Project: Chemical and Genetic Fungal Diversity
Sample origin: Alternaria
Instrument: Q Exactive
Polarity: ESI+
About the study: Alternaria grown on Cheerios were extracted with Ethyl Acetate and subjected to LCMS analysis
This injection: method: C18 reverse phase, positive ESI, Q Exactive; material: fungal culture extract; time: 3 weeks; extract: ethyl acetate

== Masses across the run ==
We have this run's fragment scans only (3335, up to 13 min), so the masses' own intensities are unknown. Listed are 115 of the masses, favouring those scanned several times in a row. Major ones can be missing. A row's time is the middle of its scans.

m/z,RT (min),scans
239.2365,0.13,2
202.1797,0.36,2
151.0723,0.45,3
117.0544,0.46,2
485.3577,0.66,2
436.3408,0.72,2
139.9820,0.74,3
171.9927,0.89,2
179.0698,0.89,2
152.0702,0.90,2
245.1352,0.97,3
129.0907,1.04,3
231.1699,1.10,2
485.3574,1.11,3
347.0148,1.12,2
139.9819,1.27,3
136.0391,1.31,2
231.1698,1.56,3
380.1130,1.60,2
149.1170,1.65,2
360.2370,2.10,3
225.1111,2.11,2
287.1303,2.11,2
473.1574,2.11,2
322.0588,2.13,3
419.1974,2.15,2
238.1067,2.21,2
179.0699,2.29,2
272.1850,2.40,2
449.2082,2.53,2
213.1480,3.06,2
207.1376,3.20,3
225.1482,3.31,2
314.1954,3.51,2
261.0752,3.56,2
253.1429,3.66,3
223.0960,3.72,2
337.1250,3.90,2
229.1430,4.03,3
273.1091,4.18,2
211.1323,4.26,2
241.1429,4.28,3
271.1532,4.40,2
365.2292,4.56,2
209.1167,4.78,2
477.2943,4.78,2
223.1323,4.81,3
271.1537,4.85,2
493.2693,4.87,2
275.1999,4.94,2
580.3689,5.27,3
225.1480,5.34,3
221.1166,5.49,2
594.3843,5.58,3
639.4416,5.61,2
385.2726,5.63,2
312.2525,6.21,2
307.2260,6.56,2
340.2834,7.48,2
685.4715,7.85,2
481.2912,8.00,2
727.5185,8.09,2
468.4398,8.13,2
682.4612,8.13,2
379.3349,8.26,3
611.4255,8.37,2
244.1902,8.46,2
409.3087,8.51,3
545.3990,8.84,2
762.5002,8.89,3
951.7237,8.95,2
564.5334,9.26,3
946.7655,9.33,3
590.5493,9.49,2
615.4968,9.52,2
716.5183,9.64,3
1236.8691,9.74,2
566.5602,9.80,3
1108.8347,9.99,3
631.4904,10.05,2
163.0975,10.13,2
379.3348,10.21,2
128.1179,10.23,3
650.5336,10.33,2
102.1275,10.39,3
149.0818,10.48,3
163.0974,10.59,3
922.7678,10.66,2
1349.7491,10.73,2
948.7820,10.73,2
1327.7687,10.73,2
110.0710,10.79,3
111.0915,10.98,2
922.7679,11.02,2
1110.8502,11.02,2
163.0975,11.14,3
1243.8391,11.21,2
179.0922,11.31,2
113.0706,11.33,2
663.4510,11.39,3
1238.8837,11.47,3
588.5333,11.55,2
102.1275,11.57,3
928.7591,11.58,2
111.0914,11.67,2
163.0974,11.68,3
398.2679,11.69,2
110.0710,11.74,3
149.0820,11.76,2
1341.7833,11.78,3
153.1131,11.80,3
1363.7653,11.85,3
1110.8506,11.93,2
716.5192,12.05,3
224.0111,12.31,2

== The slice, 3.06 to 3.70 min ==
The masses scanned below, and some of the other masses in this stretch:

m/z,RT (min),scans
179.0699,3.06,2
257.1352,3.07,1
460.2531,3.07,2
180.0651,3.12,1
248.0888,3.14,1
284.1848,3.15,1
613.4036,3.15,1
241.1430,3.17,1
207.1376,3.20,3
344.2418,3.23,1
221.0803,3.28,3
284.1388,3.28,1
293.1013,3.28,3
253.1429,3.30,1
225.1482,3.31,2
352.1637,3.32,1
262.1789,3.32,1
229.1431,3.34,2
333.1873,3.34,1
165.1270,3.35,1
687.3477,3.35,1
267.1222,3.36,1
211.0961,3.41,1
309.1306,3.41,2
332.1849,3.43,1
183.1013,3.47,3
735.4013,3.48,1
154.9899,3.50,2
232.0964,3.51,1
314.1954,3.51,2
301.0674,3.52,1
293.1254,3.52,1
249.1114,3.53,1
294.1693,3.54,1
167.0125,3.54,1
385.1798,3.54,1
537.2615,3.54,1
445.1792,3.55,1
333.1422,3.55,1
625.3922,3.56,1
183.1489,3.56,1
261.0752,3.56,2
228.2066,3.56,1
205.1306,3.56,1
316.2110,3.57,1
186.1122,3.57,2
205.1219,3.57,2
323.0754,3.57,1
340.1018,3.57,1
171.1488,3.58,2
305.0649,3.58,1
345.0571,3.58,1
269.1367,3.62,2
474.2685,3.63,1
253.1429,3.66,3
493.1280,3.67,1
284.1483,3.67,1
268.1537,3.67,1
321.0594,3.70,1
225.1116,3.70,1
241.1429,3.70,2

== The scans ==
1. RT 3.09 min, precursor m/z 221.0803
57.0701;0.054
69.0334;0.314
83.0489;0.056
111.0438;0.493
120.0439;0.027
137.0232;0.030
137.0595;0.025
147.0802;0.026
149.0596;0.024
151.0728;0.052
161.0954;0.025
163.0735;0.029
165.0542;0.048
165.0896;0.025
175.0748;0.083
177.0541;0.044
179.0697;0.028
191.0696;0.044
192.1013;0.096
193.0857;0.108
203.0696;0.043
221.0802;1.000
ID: Composition C12H13O4+; not identified further. Confidence 0.99.
Peak formulas, by exact mass: 57.0701 C4H9+; 69.0334 C4H5O+; 83.0489 C5H7O+; 111.0438 C6H7O2+; 137.0232 C7H5O3+ (C5H8O lost); 137.0595 C8H9O2+ (C4H4O2 lost); 147.0802 C10H11O+ (C2H2O3 lost); 149.0596 C9H9O2+ (C3H4O2 lost); 165.0542 C9H9O3+ (C3H4O lost); 175.0748 C11H11O2+ (CH2O2 lost); 177.0541 C10H9O3+ (C2H4O lost); 179.0697 C10H11O3+ (C2H2O lost); 191.0696 C11H11O3+ (CH2O lost); 193.0857 C11H13O3+ (CO lost); 203.0696 C12H11O3+ (H2O lost); 221.0802 precursor

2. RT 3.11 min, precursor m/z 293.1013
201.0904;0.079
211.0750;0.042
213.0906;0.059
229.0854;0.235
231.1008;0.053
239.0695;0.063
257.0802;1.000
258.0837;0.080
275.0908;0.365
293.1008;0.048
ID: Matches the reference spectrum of Altenuene. Formula C15H16O6, ion [M+H]+, structure COc1cc(O)c2c(c1)C1=CC(O)C(O)CC1(C)OC2=O. Stereochemistry is not determined. Compound class: Organoheterocyclic compounds > Benzopyrans.
Peak formulas, by exact mass: 201.0904 C13H13O2+ (C2H4O4 lost); 211.0750 C14H11O2+; 213.0906 C14H13O2+ (CH4O4 lost); 229.0854 C14H13O3+ (CH2O2 + H2O lost); 231.1008 C14H15O3+ (CH2O3 lost); 239.0695 C15H11O3+ (3 H2O lost); 257.0802 C15H13O4+ (2 H2O lost); 275.0908 C15H15O5+ (H2O lost); 293.1008 precursor

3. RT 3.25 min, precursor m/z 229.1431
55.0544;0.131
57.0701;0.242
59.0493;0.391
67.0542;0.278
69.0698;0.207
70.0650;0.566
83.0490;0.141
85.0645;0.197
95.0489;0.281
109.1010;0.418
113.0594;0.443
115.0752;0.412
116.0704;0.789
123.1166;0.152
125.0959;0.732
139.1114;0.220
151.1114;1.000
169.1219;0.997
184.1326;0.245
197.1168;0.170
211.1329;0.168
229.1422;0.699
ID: Losses from the precursor: H2O to 211.1329, CH4O to 197.1168, C2H4O2 to 169.1219. Low-mass fragments fit 169.1219 C10H17O2+, 151.1114 C10H15O+, 139.1114 C9H15O+, 125.0959 C8H13O+, 123.1166 C9H15+, 115.0752 C6H11O2+, 113.0594 C6H9O2+, 109.1010 C8H13+, 95.0489 C6H7O+, 85.0645 C5H9O+, 83.0490 C5H7O+, 70.0650 C4H8N+, 69.0698 C5H9+, 67.0542 C5H7+, 59.0493 C3H7O+, 57.0701 C4H9+, 55.0544 C4H7+. Possible markers: 70.0650 (proline immonium). No formula scored well. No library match.

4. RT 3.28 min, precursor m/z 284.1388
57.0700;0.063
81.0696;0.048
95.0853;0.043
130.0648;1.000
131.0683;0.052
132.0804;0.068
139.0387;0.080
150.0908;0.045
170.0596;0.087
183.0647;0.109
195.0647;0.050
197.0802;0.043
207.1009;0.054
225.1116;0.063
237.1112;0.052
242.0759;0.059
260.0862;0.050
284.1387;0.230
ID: C16H18N3O2+; most likely C16H17N3O2 as [M+H]+. No structure assigned. This scan alone may not settle the call. Confidence 0.73.
Structure candidates for C16H17N3O2 [M+H]+, most likely first: 0.15 cyclo(L-Trp-L-Pro), O=C1NC(Cc2c[nH]c3ccccc23)C(=O)N2CCCC12; 0.85 something else
Peak formulas, by exact mass: 57.0700 C4H9+; 81.0696 C6H9+; 95.0853 C7H11+; 130.0648 C9H8N+; 132.0804 C9H10N+; 150.0908 C9H12NO+; 170.0596 C11H8NO+; 284.1387 precursor

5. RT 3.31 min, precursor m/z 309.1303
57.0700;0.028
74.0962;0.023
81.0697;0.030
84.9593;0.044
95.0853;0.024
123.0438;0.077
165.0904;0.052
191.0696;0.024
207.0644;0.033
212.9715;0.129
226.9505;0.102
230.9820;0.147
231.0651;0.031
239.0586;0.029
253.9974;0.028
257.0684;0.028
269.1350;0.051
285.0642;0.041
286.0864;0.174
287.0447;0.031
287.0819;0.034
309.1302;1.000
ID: Best ion formula, uncertain: C14H22NaO6+. This scan alone may not settle the call.

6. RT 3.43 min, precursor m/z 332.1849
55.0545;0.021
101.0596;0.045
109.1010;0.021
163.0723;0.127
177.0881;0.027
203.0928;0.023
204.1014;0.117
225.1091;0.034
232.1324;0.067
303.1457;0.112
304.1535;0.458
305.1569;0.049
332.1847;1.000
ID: Best ion formula, uncertain: C19H26NO4+. Confidence 0.59.
Peak formulas, by exact mass: 55.0545 C4H7+; 101.0596 C5H9O2+; 109.1010 C8H13+; 204.1014 C12H14NO2+; 232.1324 C14H18NO2+; 303.1457 C17H21NO4+•; 304.1535 C17H22NO4+ (C2H4 lost); 332.1847 precursor

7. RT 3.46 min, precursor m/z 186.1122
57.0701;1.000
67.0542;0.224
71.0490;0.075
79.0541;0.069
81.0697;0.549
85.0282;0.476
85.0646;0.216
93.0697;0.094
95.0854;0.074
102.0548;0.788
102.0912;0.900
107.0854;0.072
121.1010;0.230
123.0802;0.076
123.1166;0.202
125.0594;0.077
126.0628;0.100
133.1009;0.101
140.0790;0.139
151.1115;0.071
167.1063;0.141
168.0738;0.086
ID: C9H16NO3+; most likely C9H15NO3 as [M+H]+. No structure assigned. Confidence 0.82.
Structure candidates for C9H15NO3 [M+H]+, most likely first: 0.07 CC(=O)CC(=O)NC(=O)CC(C)C (in silico); 0.06 2-methyl-N-(3-oxobutanoyl)butanamide, CCC(C)C(=O)NC(=O)CC(C)=O; 0.04 N-(3-oxobutanoyl)pentanamide, CCCCC(=O)NC(=O)CC(C)=O; 0.83 something else
Peak formulas, by exact mass: 57.0701 C4H9+; 67.0542 C5H7+; 71.0490 C4H7O+; 79.0541 C6H7+; 81.0697 C6H9+; 85.0282 C4H5O2+; 85.0646 C5H9O+; 93.0697 C7H9+ (C2H7NO3 lost); 95.0854 C7H11+ (C2H5NO3 lost); 102.0548 C4H8NO2+ (C5H8O lost); 102.0912 C5H12NO+ (C4H4O2 lost); 107.0854 C8H11+ (CH5NO3 lost); 123.0802 C8H11O+ (CH5NO2 lost); 125.0594 C7H9O2+ (C2H7NO lost)

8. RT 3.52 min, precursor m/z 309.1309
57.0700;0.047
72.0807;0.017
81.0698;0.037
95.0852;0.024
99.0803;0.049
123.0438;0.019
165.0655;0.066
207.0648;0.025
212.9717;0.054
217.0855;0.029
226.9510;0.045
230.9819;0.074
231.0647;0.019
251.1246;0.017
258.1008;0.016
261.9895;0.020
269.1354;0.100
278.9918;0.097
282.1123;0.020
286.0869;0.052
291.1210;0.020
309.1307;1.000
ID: Best ion formula, uncertain: C14H22NaO6+. Another ion of the same compound would help confirm this.

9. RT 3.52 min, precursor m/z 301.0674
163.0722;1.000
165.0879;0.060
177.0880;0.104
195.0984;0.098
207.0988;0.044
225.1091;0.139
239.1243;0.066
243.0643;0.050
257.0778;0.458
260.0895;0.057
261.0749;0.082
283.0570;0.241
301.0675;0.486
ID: C14H14NaO6+; most likely C14H14O6 as [M+Na]+. No structure assigned.

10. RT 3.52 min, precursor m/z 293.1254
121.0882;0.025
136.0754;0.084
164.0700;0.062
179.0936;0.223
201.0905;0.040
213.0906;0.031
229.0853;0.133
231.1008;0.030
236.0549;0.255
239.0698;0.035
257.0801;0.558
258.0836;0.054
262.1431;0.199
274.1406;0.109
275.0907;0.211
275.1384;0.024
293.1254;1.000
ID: Tentatively Quinolactacin A, CCC(C)C1N=C(O)c2c1n(C)c1ccccc1c2=O (C16H18N2O2, [M+Na]+). Confidence 0.61.
Structure candidates for C16H18N2O2 [M+Na]+, most likely first: 0.61 Quinolactacin A, CCC(C)C1N=C(O)c2c1n(C)c1ccccc1c2=O; 0.05 Quinolactacin E, CC(C)CC1NC(=O)c2c1n(C)c1ccccc1c2=O; 0.34 something else
Peak formulas, by exact mass: 136.0754 C8H10NO+; 164.0700 C9H10NO2+; 179.0936 C10H13NO2+•; 201.0905 C13H13O2+ (C3H5N2Na lost); 213.0906 C14H13O2+ (C2H5N2Na lost); 236.0549 C12H9N2NaO2+•; 293.1254 precursor

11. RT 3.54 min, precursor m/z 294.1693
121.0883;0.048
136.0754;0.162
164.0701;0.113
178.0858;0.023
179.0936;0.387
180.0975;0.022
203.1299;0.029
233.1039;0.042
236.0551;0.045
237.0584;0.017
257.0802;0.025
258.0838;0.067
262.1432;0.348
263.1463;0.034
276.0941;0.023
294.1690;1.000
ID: Best ion formula, uncertain: C16H24NO4+. Confidence 0.78.
Peak formulas, by exact mass: 121.0883 C8H11N+•; 136.0754 C8H10NO+; 164.0701 C9H10NO2+; 178.0858 C10H12NO2+; 179.0936 C10H13NO2+•; 233.1039 C13H15NO3+•; 262.1432 C15H20NO3+ (CH4O lost); 294.1690 precursor

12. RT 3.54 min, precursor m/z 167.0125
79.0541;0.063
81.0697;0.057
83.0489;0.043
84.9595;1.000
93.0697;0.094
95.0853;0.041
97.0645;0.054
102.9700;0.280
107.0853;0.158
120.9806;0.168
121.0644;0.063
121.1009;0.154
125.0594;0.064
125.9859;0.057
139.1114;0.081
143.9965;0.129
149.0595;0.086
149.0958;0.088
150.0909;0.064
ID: Reads as calcium adduct ion (CaC5H7N2O2+). Confidence 0.52.

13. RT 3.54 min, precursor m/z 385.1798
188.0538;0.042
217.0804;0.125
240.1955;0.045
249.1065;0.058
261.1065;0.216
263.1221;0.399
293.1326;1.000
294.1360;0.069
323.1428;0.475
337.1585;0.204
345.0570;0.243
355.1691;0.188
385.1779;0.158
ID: Tentatively COCN(CO)c1nc(N(CO)COC)nc(N(COC)COC)n1 (C13H26N6O6, [M+Na]+). Confidence 0.52.
Structure candidates for C13H26N6O6 [M+Na]+, most likely first: 0.52 COCN(CO)c1nc(N(CO)COC)nc(N(COC)COC)n1; 0.10 COCN(COC)c1nc(N(CO)CO)nc(N(COC)COC)n1; 0.38 something else
Peak formulas, by exact mass: 217.0804 C6H11N5O4+•; 249.1065 C8H14N6NaO2+; 263.1221 C9H16N6NaO2+; 293.1326 C10H18N6NaO3+ (C3H8O3 lost); 323.1428 C11H20N6NaO4+ (C2H6O2 lost); 337.1585 C12H22N6NaO4+ (CH4O2 lost); 355.1691 C12H24N6NaO5+ (CH2O lost); 385.1779 precursor

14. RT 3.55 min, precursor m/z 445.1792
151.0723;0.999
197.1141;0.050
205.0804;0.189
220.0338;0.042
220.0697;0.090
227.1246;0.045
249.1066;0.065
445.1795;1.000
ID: No formula scored well. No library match.

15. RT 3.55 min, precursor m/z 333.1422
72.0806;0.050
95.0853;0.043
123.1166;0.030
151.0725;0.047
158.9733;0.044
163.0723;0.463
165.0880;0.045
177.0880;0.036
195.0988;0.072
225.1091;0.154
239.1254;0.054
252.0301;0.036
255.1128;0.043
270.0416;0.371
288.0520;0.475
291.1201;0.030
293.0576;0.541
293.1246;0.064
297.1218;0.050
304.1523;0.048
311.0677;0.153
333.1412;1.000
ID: Low-mass fragments fit 123.1166 C9H15+, 95.0853 C7H11+, 72.0806 C4H10N+. No formula scored well. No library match.

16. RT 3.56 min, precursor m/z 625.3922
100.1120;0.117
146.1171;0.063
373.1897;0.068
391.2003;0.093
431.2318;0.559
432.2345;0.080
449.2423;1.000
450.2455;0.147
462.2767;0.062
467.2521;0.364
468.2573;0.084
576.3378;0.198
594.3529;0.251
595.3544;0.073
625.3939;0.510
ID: C35H53N4O6+; most likely C35H52N4O6 as [M+H]+. No structure assigned. Confidence 0.83. Likely class: Carboxylic acids and derivatives.
Structure candidates for C35H52N4O6 [M+H]+, most likely first: 0.43 Citrinadin A, CNC12CN3C(C)CC(OC(=O)C(C(C)C)N(C)C)CC3CC1(O)C(C)(C)C1(C2)C(=O)Nc2c(C(=O)C3OC3(C)C)cccc21; 0.03 CCC(C)C(NC)C(=O)OC1CC(C)N2CC3(NC)CC4(C(=O)Nc5c(C(=O)C6OC6(C)C)cccc54)C(C)(C)C3(O)CC2C1 (in silico); 0.54 something else
Peak formulas, by exact mass: 100.1120 C6H14N+; 146.1171 C7H16NO2+; 391.2003 C24H27N2O3+; 449.2423 C27H33N2O4+; 462.2767 C33H36NO+; 467.2521 C27H35N2O5+; 594.3529 C34H48N3O6+ (CH5N lost); 625.3939 precursor

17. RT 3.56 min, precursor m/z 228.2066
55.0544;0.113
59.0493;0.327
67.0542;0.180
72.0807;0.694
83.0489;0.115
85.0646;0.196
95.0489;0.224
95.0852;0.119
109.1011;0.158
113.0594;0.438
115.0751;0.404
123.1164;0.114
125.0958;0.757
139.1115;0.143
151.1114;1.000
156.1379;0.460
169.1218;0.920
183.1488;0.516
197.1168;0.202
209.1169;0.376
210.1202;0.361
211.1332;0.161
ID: Composition C12H26N3O+; not identified further. This scan alone may not settle the call. Confidence 0.94.
Peak formulas, by exact mass: 55.0544 C4H7+; 59.0493 C3H7O+; 67.0542 C5H7+; 72.0807 C4H10N+; 83.0489 C5H7O+; 85.0646 C5H9O+; 95.0489 C6H7O+; 95.0852 C7H11+; 109.1011 C8H13+; 123.1164 C9H15+; 125.0958 C8H13O+; 139.1115 C9H15O+ (C3H11N3 lost); 156.1379 C9H18NO+ (C3H8N2 lost); 183.1488 C10H19N2O+ (C2H7N lost)

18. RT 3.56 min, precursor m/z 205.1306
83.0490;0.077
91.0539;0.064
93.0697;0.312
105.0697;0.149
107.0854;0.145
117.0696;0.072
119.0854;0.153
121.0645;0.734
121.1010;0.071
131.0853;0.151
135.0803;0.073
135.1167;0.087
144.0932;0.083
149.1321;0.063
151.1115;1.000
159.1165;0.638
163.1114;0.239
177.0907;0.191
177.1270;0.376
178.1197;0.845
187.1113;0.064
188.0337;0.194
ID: Losses from the precursor: HCN to 178.1197. Low-mass fragments fit 151.1115 C10H15O+, 135.1167 C10H15+, 121.1010 C9H13+, 107.0854 C8H11+, 93.0697 C7H9+, 83.0490 C5H7O+. No formula scored well. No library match.

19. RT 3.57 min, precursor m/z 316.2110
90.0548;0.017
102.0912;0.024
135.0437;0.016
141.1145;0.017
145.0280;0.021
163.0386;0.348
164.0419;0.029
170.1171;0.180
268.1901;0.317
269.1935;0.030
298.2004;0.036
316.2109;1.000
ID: Best ion formula, uncertain: C16H30NO5+. Confidence 0.65.
Peak formulas, by exact mass: 90.0548 C3H8NO2+; 102.0912 C5H12NO+; 135.0437 C8H7O2+; 145.0280 C9H5O2+; 163.0386 C9H7O3+; 170.1171 C9H16NO2+; 268.1901 C15H26NO3+ (CH4O2 lost); 298.2004 C16H28NO4+ (H2O lost); 316.2109 precursor

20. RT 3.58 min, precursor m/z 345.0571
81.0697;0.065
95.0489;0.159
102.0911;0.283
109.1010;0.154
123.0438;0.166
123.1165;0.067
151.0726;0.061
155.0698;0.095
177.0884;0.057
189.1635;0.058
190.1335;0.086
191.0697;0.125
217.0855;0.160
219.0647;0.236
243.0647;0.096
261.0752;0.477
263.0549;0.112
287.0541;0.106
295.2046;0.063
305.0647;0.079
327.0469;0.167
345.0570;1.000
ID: C15H14NaO8+; most likely C15H14O8 as [M+Na]+. No structure assigned. This scan alone may not settle the call. Confidence 0.74.
Peak formulas, by exact mass: 81.0697 C6H9+; 95.0489 C6H7O+; 123.0438 C7H7O2+; 155.0698 C8H11O3+; 191.0697 C11H11O3+; 217.0855 C13H13O3+; 219.0647 C12H11O4+; 243.0647 C14H11O4+; 261.0752 C14H13O5+ (CHNaO3 lost); 263.0549 C13H11O6+ (C2H3NaO2 lost); 287.0541 C15H11O6+; 305.0647 C15H13O7+ (HNaO lost); 327.0469 C15H12NaO7+ (H2O lost); 345.0570 precursor

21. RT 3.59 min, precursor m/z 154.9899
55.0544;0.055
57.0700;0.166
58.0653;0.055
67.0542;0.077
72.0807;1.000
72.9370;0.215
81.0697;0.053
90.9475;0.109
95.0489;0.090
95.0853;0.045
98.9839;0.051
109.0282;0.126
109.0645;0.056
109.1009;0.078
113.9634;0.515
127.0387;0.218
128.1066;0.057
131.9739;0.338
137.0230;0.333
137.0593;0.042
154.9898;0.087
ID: Reads as iron adduct ion (FeC4H7N2O+). Confidence 0.94.

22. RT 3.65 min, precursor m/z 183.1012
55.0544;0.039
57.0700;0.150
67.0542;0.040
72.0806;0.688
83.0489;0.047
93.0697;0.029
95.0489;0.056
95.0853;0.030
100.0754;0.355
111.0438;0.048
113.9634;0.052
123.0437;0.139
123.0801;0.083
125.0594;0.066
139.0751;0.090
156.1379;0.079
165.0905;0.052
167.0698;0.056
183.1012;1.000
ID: Composition C10H15O3+; not identified further.

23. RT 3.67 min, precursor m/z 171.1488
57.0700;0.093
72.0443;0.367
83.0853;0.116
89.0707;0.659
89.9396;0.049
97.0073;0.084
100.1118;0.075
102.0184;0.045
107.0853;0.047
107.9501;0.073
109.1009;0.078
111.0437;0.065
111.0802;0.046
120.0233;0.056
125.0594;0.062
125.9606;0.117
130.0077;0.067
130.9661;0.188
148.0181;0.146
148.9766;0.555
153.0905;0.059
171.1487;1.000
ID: Tentatively 3-Cyclohexyl-1,1-dimethylurea, CN(C)C(=O)NC1CCCCC1 (C9H18N2O, [M+H]+). Confidence 0.57.
Structure candidates for C9H18N2O [M+H]+, most likely first: 0.57 3-Cyclohexyl-1,1-dimethylurea, CN(C)C(=O)NC1CCCCC1; 0.43 something else
Peak formulas, by exact mass: 57.0700 C4H9+; 72.0443 C3H6NO+ (C6H13N lost); 83.0853 C6H11+ (C3H8N2O lost); 89.0707 C3H9N2O+ (C6H10 lost); 100.1118 C6H14N+ (C3H5NO lost); 107.0853 C8H11+; 109.1009 C8H13+ (CH6N2O lost); 111.0802 C7H11O+ (C2H8N2 lost); 171.1487 precursor

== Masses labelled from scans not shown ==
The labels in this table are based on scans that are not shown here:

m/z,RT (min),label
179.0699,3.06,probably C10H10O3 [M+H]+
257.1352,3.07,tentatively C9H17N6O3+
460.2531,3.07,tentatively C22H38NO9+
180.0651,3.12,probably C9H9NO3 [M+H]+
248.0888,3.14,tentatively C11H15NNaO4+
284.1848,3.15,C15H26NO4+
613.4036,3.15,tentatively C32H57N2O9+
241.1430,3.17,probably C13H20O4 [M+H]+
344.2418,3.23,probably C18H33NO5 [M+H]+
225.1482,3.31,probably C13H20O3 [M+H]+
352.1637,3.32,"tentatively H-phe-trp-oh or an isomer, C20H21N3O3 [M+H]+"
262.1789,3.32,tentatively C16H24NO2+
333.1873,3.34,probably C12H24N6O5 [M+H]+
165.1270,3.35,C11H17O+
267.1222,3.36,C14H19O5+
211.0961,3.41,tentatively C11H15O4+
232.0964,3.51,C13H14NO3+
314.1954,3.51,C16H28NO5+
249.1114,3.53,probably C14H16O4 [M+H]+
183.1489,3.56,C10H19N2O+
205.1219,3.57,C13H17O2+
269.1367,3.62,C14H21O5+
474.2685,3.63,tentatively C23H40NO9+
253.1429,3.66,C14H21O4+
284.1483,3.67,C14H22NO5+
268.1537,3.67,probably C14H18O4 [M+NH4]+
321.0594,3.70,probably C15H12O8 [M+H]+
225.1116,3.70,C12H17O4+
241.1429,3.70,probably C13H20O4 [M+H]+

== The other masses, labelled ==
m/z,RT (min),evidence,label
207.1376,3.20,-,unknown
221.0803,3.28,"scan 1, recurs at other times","C12H13O4+ (perhaps background, or a peak's tail)"
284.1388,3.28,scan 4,probably C16H17N3O2 [M+H]+
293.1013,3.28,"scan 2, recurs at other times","putatively Altenuene, C15H16O6 [M+H]+ (perhaps background, or a peak's tail)"
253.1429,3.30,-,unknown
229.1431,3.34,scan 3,unknown
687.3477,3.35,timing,probably [2M+Na]+ of the molecule that gives 333.1873 (C12H24N6O5)
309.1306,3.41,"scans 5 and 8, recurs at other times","tentatively C14H22NaO6+ (perhaps background, or a peak's tail)"
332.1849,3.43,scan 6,tentatively C19H26NO4+
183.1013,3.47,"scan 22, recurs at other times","probably C10H15O3+ (perhaps background, or a peak's tail)"
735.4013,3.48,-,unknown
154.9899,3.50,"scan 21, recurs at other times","probably an iron adduct ion (perhaps background, or a peak's tail)"
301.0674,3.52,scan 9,probably C14H14O6 [M+Na]+
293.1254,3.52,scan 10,"tentatively Quinolactacin A, C16H18N2O2 [M+Na]+"
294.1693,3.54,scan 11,tentatively C16H24NO4+
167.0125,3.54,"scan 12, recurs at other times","probably a calcium adduct ion (perhaps background, or a peak's tail)"
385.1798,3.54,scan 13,"tentatively COCN(CO)c1nc(N(CO)COC)nc(N(COC)COC)n1, C13H26N6O6 [M+Na]+, usually a lab contaminant"
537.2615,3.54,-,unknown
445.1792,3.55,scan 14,unknown
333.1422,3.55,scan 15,unknown
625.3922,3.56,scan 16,probably C35H52N4O6 [M+H]+
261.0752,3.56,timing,probably [M+H-H2O]+ of the molecule that gives 301.0674 (C14H14O6)
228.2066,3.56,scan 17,probably C12H26N3O+
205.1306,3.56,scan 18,unknown
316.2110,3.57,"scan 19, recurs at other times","tentatively C16H30NO5+ (perhaps background, or a peak's tail)"
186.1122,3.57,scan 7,probably C9H15NO3 [M+H]+
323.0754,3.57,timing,probably [M+H]+ of the molecule that gives 345.0571 (C15H14O8)
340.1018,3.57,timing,probably [M+NH4]+ of the molecule that gives 345.0571 (C15H14O8)
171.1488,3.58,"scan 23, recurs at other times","tentatively 3-Cyclohexyl-1,1-dimethylurea, C9H18N2O [M+H]+ (perhaps background, or a peak's tail)"
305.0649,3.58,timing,probably [M+H-H2O]+ of the molecule that gives 345.0571 (C15H14O8)
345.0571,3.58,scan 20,probably C15H14O8 [M+Na]+
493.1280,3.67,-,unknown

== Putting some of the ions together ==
- At 3.34 min, 2 masses probably come from one molecule, C12H24N6O5: 333.1873 [M+H]+ and 687.3477 [2M+Na]+.
- At 3.52 min, 2 masses probably come from one molecule, C14H14O6: 301.0674 [M+Na]+ and 261.0752 [M+H-H2O]+.
- At 3.58 min, 4 masses probably come from one molecule, C15H14O8: 345.0571 [M+Na]+, 323.0754 [M+H]+, 340.1018 [M+NH4]+ and 305.0649 [M+H-H2O]+.